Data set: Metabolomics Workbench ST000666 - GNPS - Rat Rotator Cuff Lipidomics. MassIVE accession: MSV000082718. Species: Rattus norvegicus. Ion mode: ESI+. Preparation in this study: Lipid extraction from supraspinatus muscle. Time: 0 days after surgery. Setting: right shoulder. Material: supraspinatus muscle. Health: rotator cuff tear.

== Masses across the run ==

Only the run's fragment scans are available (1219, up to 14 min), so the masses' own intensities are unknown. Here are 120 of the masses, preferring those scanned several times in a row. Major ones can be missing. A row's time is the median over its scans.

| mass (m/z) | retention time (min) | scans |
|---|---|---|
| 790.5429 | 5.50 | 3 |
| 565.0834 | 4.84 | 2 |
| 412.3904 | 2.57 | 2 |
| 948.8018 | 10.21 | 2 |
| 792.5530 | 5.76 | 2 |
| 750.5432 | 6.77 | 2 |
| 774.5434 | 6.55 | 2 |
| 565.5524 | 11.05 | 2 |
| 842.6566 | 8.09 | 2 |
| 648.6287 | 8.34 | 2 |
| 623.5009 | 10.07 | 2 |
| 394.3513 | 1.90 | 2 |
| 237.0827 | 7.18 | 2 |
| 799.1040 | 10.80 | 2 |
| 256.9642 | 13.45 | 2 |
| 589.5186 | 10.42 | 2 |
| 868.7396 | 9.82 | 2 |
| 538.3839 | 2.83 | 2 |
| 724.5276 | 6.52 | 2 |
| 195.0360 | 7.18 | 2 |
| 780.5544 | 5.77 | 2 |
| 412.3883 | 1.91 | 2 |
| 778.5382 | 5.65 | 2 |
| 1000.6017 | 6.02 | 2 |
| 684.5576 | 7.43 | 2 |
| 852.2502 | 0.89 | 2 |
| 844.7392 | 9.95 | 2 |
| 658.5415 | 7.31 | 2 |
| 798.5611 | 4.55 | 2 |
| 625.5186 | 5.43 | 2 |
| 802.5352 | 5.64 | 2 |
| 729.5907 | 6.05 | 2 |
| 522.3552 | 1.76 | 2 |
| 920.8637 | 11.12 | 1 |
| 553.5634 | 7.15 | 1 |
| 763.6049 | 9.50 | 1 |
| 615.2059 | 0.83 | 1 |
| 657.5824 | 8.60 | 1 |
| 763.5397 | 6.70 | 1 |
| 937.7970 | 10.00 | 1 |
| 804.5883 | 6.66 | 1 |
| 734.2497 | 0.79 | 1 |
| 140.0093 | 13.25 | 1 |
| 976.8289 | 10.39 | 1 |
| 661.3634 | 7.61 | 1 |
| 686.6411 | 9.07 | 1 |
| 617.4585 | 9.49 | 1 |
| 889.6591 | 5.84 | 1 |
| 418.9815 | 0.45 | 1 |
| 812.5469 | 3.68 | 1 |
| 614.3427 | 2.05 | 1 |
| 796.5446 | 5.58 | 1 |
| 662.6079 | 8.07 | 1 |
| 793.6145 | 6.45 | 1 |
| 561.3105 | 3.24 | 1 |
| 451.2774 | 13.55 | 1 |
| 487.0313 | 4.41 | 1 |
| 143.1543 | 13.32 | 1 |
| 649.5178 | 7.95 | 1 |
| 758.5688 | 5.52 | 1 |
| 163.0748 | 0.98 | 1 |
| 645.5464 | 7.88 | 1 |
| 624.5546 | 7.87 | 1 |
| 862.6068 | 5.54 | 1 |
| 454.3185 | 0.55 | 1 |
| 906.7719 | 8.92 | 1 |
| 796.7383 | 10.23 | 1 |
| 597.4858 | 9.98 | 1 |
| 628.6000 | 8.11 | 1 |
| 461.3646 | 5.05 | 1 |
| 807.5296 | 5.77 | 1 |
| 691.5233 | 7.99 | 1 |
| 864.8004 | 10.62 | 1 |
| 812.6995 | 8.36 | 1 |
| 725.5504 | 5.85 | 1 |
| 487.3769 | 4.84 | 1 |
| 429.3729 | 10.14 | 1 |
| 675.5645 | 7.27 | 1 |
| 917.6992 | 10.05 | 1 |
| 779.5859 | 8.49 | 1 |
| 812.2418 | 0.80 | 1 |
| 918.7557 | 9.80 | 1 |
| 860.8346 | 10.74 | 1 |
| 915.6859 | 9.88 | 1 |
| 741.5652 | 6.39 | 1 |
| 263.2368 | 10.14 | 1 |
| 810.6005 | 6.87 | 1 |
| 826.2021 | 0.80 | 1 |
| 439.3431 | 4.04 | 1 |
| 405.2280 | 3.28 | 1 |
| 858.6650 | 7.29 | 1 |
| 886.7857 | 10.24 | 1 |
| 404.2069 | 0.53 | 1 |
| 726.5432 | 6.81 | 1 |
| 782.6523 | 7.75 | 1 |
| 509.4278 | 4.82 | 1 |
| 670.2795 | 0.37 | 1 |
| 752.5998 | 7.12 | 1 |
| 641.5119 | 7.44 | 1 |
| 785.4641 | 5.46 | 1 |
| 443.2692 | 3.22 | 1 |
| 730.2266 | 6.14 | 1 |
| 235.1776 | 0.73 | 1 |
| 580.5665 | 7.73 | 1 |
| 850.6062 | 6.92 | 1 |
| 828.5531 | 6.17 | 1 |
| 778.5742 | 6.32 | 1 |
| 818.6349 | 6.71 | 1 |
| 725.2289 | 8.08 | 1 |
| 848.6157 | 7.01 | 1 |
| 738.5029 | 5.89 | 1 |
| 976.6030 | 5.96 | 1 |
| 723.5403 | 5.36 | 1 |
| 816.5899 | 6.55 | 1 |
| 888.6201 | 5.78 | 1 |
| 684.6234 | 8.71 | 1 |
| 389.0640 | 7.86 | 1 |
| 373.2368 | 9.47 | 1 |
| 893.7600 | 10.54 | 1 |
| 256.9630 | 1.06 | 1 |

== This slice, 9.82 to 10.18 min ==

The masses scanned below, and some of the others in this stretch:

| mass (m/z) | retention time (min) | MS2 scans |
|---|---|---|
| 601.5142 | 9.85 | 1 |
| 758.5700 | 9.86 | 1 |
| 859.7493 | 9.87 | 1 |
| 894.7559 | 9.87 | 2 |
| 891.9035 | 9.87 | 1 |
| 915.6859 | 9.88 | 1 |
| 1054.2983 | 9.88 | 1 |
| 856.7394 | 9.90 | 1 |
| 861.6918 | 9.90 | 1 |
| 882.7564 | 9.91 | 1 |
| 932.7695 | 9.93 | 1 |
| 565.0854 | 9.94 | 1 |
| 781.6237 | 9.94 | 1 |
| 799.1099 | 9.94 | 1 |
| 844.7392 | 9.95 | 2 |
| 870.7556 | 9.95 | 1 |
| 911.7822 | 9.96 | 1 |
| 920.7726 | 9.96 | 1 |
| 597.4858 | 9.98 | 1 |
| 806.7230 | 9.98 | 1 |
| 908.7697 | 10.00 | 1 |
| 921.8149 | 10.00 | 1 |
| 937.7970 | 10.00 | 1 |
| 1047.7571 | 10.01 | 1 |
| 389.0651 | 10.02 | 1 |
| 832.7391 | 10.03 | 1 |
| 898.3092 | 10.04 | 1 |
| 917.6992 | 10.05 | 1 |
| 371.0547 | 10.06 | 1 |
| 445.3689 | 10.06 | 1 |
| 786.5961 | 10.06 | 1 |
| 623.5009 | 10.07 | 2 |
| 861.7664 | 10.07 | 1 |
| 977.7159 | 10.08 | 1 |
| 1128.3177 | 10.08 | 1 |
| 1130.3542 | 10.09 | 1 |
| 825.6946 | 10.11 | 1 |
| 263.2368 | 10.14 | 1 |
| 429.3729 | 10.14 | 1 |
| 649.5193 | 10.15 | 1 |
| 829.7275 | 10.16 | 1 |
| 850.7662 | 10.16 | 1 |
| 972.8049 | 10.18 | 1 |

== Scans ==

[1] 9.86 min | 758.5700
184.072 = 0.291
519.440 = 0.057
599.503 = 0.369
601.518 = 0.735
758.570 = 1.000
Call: C42H81NO8P+; most likely C42H80NO8P as [M+H]+. No structure assigned.
Peak formulas, by exact mass:
  184.072 C5H15NO4P+
  519.440 C33H59O4+
  599.503 C39H67O4+
  601.518 C39H69O4+
  758.570 precursor

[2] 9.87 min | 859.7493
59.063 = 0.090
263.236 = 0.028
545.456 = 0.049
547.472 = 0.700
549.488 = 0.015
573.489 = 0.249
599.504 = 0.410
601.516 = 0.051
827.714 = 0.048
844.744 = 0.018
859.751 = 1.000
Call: Best ion formula, uncertain: C53H99N2O6+. Another ion of the same compound would help confirm this.
Peak formulas, by exact mass:
  545.456 C35H61O4+
  547.472 C35H63O4+
  573.489 C37H65O4+
  599.504 C39H67O4+
  859.751 precursor

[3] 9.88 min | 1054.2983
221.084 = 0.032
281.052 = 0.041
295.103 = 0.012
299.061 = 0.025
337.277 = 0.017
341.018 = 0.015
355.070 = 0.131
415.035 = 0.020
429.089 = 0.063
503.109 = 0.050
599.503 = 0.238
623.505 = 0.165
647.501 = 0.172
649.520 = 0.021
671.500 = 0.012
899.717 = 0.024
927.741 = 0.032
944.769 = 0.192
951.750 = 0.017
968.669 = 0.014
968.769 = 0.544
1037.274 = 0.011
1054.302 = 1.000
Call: Reads as siloxane background ion. A better scan would help confirm this.

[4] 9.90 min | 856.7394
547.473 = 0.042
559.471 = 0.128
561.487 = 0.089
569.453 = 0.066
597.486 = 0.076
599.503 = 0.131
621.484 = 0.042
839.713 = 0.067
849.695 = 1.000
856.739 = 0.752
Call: Composition C54H98NO6+; not identified further.

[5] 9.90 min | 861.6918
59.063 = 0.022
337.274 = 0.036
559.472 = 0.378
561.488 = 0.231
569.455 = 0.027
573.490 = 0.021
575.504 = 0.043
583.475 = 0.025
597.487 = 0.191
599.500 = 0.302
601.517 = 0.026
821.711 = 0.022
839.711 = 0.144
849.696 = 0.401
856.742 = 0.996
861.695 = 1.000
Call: Composition C54H94NaO6+; not identified further. Another ion of the same compound would help confirm this.
Peak formulas, by exact mass:
  599.500 C37H68NaO4+
  861.695 precursor

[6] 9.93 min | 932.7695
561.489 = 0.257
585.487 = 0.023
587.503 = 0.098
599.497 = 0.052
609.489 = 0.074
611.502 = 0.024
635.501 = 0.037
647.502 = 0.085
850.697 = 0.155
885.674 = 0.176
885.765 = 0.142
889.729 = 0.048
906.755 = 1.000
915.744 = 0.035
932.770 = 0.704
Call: Best ion formula, uncertain: C60H102NO6+.
Peak formulas, by exact mass:
  561.489 C36H65O4+
  587.503 C38H67O4+
  609.489 C40H65O4+
  647.502 C43H67O4+
  889.729 C58H97O6+ (C2H5N lost)
  906.755 C58H100NO6+ (C2H2 lost)
  932.770 precursor

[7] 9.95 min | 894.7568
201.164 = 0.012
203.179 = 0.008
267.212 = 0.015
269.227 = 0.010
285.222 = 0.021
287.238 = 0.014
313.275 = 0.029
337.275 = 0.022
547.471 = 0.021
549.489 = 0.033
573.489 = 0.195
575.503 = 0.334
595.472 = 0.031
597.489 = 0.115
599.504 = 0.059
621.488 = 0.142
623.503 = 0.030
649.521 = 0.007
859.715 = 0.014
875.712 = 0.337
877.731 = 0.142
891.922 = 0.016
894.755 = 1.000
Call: Lipid: TG 54:7 (C57H96O6, [M+NH4]+).
Peak formulas, by exact mass:
  267.212 C20H27+
  285.222 C20H29O+
  287.238 C20H31O+
  313.275 C19H37O3+
  337.275 C21H37O3+
  547.471 C35H63O4+
  549.489 C35H65O4+
  573.489 C37H65O4+
  575.503 C37H67O4+
  595.472 C39H63O4+
  597.489 C39H65O4+
  599.504 C39H67O4+
  621.488 C41H65O4+
  623.503 C41H67O4+
  859.715 C57H95O5+ (H2O + NH3 lost)
  877.731 C57H97O6+ (NH3 lost)
  894.755 precursor

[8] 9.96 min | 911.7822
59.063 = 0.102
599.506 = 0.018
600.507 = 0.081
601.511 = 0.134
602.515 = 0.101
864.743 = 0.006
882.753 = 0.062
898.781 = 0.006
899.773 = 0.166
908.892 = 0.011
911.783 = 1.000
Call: Best ion formula, uncertain: C57H103N2O6+. Another ion of the same compound would help confirm this.

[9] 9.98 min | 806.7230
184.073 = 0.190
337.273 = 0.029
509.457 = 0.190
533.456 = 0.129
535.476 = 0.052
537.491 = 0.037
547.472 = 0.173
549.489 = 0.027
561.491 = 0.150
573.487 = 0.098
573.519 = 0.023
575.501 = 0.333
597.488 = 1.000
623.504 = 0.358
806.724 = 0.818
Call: Best ion formula, uncertain: C50H96NO6+.

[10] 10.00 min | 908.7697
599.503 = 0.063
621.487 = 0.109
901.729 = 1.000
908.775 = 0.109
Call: Composition C58H102NO6+; not identified further. Some main peaks are unassigned, so the spectrum may be mixed.

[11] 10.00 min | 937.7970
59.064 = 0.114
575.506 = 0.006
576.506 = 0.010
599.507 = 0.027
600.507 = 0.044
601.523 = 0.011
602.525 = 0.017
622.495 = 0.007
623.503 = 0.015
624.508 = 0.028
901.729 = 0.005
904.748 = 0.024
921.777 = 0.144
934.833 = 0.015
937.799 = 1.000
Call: Composition C59H105N2O6+; not identified further. Another ion of the same compound would help confirm this.
Peak formulas, by exact mass:
  575.506 C37H67O4+
  599.507 C39H67O4+
  623.503 C41H67O4+
  904.748 C59H100O6+•
  921.777 C59H103NO6+•
  937.799 precursor

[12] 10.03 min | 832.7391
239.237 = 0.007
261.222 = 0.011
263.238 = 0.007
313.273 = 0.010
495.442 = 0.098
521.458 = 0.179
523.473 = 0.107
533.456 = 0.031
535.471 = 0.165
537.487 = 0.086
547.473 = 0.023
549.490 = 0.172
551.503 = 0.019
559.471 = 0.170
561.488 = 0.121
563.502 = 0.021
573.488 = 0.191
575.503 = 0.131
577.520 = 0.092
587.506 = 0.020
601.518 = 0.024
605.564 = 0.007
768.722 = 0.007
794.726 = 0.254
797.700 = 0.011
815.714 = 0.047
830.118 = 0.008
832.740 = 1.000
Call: Composition C52H98NO6+; not identified further.
Peak formulas, by exact mass:
  261.222 C18H29O+
  495.442 C31H59O4+
  521.458 C33H61O4+
  523.473 C33H63O4+
  533.456 C34H61O4+
  535.471 C34H63O4+
  537.487 C34H65O4+
  547.473 C35H63O4+
  549.490 C35H65O4+
  551.503 C35H67O4+
  559.471 C36H63O4+
  561.488 C36H65O4+
  563.502 C36H67O4+
  573.488 C37H65O4+
  575.503 C37H67O4+
  577.520 C37H69O4+
  587.506 C38H67O4+
  601.518 C39H69O4+
  794.726 C49H96NO6+ (C3H2 lost)
  797.700 C52H93O5+ (H2O + NH3 lost)
  815.714 C52H95O6+ (NH3 lost)
  832.740 precursor

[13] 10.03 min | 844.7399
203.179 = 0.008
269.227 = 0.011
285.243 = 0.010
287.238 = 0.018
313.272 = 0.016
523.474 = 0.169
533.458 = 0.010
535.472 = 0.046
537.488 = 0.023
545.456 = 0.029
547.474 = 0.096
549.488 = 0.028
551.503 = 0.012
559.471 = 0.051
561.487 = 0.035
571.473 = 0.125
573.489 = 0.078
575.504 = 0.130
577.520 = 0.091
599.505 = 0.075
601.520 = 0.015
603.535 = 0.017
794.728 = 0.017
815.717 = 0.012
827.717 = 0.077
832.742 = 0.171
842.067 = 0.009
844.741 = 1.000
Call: Composition C53H98NO6+; not identified further.
Peak formulas, by exact mass:
  203.179 C15H23+
  269.227 C20H29+
  285.243 C17H33O3+
  287.238 C20H31O+
  313.272 C19H37O3+
  523.474 C33H63O4+
  533.458 C34H61O4+
  535.472 C34H63O4+
  537.488 C34H65O4+
  545.456 C35H61O4+
  547.474 C35H63O4+
  549.488 C35H65O4+
  551.503 C35H67O4+
  559.471 C36H63O4+
  561.487 C36H65O4+
  571.473 C37H63O4+
  573.489 C37H65O4+
  575.504 C37H67O4+
  577.520 C37H69O4+
  599.505 C39H67O4+
  601.520 C39H69O4+
  603.535 C39H71O4+
  815.717 C52H95O6+ (CH3N lost)
  827.717 C53H95O6+ (NH3 lost)
  844.741 precursor

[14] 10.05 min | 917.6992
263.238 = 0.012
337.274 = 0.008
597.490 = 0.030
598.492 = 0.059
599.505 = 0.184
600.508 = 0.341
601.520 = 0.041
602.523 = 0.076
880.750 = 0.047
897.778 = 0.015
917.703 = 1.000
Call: Composition C57H98KO6+; not identified further. Another ion of the same compound would help confirm this.

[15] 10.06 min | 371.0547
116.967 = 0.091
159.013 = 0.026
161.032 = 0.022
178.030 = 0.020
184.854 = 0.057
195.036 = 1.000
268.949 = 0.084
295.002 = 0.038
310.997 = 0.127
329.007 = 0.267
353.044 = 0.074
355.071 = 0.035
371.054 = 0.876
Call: Reads as metal adduct ion.

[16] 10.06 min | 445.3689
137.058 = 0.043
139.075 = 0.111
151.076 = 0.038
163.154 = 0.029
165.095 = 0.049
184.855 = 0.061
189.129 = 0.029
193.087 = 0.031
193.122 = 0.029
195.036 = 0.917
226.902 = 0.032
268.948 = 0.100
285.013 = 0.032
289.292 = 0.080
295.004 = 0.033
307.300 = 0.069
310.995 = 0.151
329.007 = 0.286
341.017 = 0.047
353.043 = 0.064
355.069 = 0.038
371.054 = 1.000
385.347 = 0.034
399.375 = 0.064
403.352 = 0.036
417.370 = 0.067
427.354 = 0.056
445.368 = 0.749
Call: Composition C29H49O3+; not identified further. A better scan would help confirm this. Some main peaks are unassigned, so the spectrum may be mixed.

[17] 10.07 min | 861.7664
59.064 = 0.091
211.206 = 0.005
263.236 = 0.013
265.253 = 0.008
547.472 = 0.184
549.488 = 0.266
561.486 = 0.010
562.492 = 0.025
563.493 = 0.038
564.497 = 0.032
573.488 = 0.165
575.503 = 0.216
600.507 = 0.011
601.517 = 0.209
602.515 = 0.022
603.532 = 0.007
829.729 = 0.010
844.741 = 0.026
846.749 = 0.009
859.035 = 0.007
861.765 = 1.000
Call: Composition C53H101N2O6+; not identified further. Another ion of the same compound would help confirm this.
Peak formulas, by exact mass:
  263.236 C18H31O+
  547.472 C35H63O4+
  549.488 C35H65O4+
  563.493 C35H65NO4+•
  564.497 C35H66NO4+
  573.488 C37H65O4+
  575.503 C37H67O4+
  602.515 C38H68NO4+
  844.741 C53H98NO6+ (NH3 lost)
  861.765 precursor

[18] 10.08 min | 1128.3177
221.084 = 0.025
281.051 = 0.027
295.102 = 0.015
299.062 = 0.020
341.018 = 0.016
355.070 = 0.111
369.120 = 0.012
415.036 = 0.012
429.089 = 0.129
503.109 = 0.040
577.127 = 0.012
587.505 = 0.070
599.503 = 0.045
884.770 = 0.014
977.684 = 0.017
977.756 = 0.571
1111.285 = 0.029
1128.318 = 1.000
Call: Reads as siloxane background ion. A better scan would help confirm this.

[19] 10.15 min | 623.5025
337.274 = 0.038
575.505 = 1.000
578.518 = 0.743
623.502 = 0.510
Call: Best ion formula, uncertain: C41H67O4+.

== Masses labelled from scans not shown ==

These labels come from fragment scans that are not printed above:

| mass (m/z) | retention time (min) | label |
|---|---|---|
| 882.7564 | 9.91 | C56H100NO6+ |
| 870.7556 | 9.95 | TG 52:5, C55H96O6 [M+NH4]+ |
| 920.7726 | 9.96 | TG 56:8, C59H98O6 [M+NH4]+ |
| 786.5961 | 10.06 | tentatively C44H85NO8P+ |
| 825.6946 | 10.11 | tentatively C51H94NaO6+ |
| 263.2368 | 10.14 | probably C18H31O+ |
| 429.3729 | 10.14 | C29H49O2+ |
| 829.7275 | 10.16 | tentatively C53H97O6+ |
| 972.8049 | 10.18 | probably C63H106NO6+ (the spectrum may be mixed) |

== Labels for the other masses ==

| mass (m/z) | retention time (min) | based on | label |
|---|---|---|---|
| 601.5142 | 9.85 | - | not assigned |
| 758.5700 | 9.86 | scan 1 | probably C42H80NO8P [M+H]+ |
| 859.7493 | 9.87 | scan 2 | tentatively C53H99N2O6+ |
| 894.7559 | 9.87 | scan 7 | TG 54:7, C57H96O6 [M+NH4]+ |
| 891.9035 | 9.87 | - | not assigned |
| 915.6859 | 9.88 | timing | probably [M+K]+ of the molecule that gives 894.7559 (TG 54:7) |
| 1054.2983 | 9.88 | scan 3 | probably a siloxane background ion |
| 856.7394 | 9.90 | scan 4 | probably C54H98NO6+ |
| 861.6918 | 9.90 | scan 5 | probably C54H94NaO6+ |
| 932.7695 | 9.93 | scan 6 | tentatively C60H102NO6+ |
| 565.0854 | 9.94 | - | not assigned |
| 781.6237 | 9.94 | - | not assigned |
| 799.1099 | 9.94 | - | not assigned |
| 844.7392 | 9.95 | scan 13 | C53H98NO6+ |
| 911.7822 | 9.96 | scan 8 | tentatively C57H103N2O6+ |
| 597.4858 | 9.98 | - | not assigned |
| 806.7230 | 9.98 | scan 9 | tentatively C50H96NO6+ |
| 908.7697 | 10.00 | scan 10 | probably C58H102NO6+ (the spectrum may be mixed) |
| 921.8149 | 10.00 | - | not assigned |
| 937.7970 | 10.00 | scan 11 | probably C59H105N2O6+ |
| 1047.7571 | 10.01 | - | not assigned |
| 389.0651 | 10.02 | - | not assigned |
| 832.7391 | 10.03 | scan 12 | C52H98NO6+ |
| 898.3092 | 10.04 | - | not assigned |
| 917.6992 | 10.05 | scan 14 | probably C57H98KO6+ |
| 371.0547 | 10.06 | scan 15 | probably a metal adduct ion |
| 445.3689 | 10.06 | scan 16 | probably C29H49O3+ (the spectrum may be mixed) |
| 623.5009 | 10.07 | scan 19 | tentatively C41H67O4+ |
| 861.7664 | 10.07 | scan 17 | probably C53H101N2O6+ |
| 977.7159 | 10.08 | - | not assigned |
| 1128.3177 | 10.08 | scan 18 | probably a siloxane background ion |
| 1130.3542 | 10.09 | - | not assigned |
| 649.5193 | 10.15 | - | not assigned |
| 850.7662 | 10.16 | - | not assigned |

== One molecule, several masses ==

- At 9.87 min, 2 masses probably come from one molecule, TG 54:7 (C57H96O6): 894.7559 [M+NH4]+ and 915.6859 [M+K]+.